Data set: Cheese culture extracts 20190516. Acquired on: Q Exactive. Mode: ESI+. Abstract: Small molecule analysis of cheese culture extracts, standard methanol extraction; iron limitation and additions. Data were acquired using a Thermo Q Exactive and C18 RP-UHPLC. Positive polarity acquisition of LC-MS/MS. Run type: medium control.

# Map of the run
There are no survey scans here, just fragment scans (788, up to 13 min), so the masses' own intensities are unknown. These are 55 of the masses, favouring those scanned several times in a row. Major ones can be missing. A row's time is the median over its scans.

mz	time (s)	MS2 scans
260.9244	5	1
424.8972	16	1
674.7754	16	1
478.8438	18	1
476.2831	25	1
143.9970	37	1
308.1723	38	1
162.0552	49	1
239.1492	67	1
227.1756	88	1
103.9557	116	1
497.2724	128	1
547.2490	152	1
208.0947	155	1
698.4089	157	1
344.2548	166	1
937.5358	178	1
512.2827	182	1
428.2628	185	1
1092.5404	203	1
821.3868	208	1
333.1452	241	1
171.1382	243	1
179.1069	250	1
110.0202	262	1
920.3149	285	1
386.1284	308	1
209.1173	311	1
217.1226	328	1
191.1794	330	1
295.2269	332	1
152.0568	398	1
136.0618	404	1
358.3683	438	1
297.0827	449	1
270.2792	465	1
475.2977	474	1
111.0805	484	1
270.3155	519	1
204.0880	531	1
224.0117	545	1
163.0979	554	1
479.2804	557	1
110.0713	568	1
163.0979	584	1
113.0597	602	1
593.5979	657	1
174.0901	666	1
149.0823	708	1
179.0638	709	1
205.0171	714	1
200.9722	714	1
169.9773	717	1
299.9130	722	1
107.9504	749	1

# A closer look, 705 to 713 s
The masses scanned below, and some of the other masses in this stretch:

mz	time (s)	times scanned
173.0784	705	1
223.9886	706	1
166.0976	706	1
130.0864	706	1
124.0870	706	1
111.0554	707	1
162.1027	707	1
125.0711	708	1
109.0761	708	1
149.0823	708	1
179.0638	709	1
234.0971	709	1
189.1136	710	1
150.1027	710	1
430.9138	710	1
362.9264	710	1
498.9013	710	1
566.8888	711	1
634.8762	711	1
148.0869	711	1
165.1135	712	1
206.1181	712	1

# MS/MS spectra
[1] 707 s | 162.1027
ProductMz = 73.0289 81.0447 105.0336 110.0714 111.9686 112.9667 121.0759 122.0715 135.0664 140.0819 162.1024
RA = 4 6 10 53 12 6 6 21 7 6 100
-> C9H12N3+; most likely C9H11N3 as [M+H]+. No structure assigned. (p = 0.93).
Assigned peaks: 81.0447: C4H5N2+ (C5H7N lost); 110.0714: C5H8N3+ (C4H4 lost); 121.0759: C7H9N2+ (C2H3N lost); 122.0715: C6H8N3+ (C3H4 lost); 162.1024: precursor

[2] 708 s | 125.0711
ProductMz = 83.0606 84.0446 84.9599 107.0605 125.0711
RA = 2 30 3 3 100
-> The ion is C6H9N2O+. (p = 1.00).
Assigned peaks: 83.0606: C4H7N2+ (C2H2O lost); 84.0446: C4H6NO+ (C2H3N lost); 107.0605: C6H7N2+ (H2O lost); 125.0711: precursor

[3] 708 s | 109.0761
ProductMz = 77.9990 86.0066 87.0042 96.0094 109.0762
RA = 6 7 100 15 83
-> The ion is C6H9N2+. Possibly formed in the source. Some main peaks are unassigned, so the spectrum may be mixed.

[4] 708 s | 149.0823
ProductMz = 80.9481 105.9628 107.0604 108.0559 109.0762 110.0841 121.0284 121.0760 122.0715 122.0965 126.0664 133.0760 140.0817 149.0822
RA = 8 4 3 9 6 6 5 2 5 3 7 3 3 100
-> The ion is C7H9N4+.

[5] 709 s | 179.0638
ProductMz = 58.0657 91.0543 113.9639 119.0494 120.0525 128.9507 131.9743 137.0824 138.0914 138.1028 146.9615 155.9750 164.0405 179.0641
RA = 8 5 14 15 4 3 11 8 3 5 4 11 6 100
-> Ion formula probably C9H11N2S+. The call may need more than this one scan.

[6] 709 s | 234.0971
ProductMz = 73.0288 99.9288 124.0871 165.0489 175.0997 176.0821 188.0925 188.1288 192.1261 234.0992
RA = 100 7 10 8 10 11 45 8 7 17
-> Neutral losses: CH2O2 to 188.0925. Tentative formulas, best first: C9H16NO6+ 0.87. If right, neutral C9H15NO6, [M+H]+. If C9H16NO6+: assigned product ions: 188.0925 C8H14NO4+, 73.0288 C3H5O2+. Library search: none.

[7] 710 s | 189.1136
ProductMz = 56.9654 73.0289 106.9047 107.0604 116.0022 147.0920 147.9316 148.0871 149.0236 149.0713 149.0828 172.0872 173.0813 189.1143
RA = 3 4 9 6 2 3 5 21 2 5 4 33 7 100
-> The ion is C10H13N4+. (p = 0.93).
Assigned peaks: 107.0604: C6H7N2+ (C4H6N2 lost); 147.0920: C9H11N2+ (CH2N2 lost); 148.0871: C8H10N3+ (C2H3N lost); 149.0828: C7H9N4+ (C3H4 lost); 172.0872: C10H10N3+ (NH3 lost); 189.1143: precursor

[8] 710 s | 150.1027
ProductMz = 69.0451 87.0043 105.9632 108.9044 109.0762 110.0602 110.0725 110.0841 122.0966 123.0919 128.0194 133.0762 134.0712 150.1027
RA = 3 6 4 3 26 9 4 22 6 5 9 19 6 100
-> The ion is C8H12N3+. (p = 1.00).
Assigned peaks: 69.0451: C3H5N2+ (C5H7N lost); 109.0762: C6H9N2+ (C2H3N lost); 123.0919: C7H11N2+ (HCN lost); 133.0762: C8H9N2+ (NH3 lost); 134.0712: C7H8N3+ (CH4 lost); 150.1027: precursor

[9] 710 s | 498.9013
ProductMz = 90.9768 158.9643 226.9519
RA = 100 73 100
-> Likely salt cluster ion. (p = 0.96)

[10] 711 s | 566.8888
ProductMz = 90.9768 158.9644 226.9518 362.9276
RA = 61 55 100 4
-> Likely salt cluster ion. (p = 0.80)

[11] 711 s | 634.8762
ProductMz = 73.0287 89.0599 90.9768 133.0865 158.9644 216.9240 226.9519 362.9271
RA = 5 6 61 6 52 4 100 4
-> Likely salt cluster ion. (p = 0.80)

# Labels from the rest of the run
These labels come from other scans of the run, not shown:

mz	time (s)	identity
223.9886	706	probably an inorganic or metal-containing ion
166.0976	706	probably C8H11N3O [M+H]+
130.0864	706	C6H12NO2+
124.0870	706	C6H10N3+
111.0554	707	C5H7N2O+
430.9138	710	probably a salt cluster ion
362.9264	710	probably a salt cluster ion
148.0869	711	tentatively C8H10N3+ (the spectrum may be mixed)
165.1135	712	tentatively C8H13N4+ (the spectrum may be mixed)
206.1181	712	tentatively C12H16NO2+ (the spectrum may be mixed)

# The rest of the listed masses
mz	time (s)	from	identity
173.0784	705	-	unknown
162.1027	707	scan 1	probably C9H11N3 [M+H]+
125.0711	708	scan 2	C6H9N2O+
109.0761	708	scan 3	probably C6H9N2+ (the spectrum may be mixed)
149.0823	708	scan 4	probably C7H9N4+
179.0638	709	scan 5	tentatively C9H11N2S+
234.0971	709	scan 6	unknown
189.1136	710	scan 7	C10H13N4+
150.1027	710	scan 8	C8H12N3+
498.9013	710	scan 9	probably a salt cluster ion
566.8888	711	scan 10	probably a salt cluster ion
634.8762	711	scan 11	probably a salt cluster ion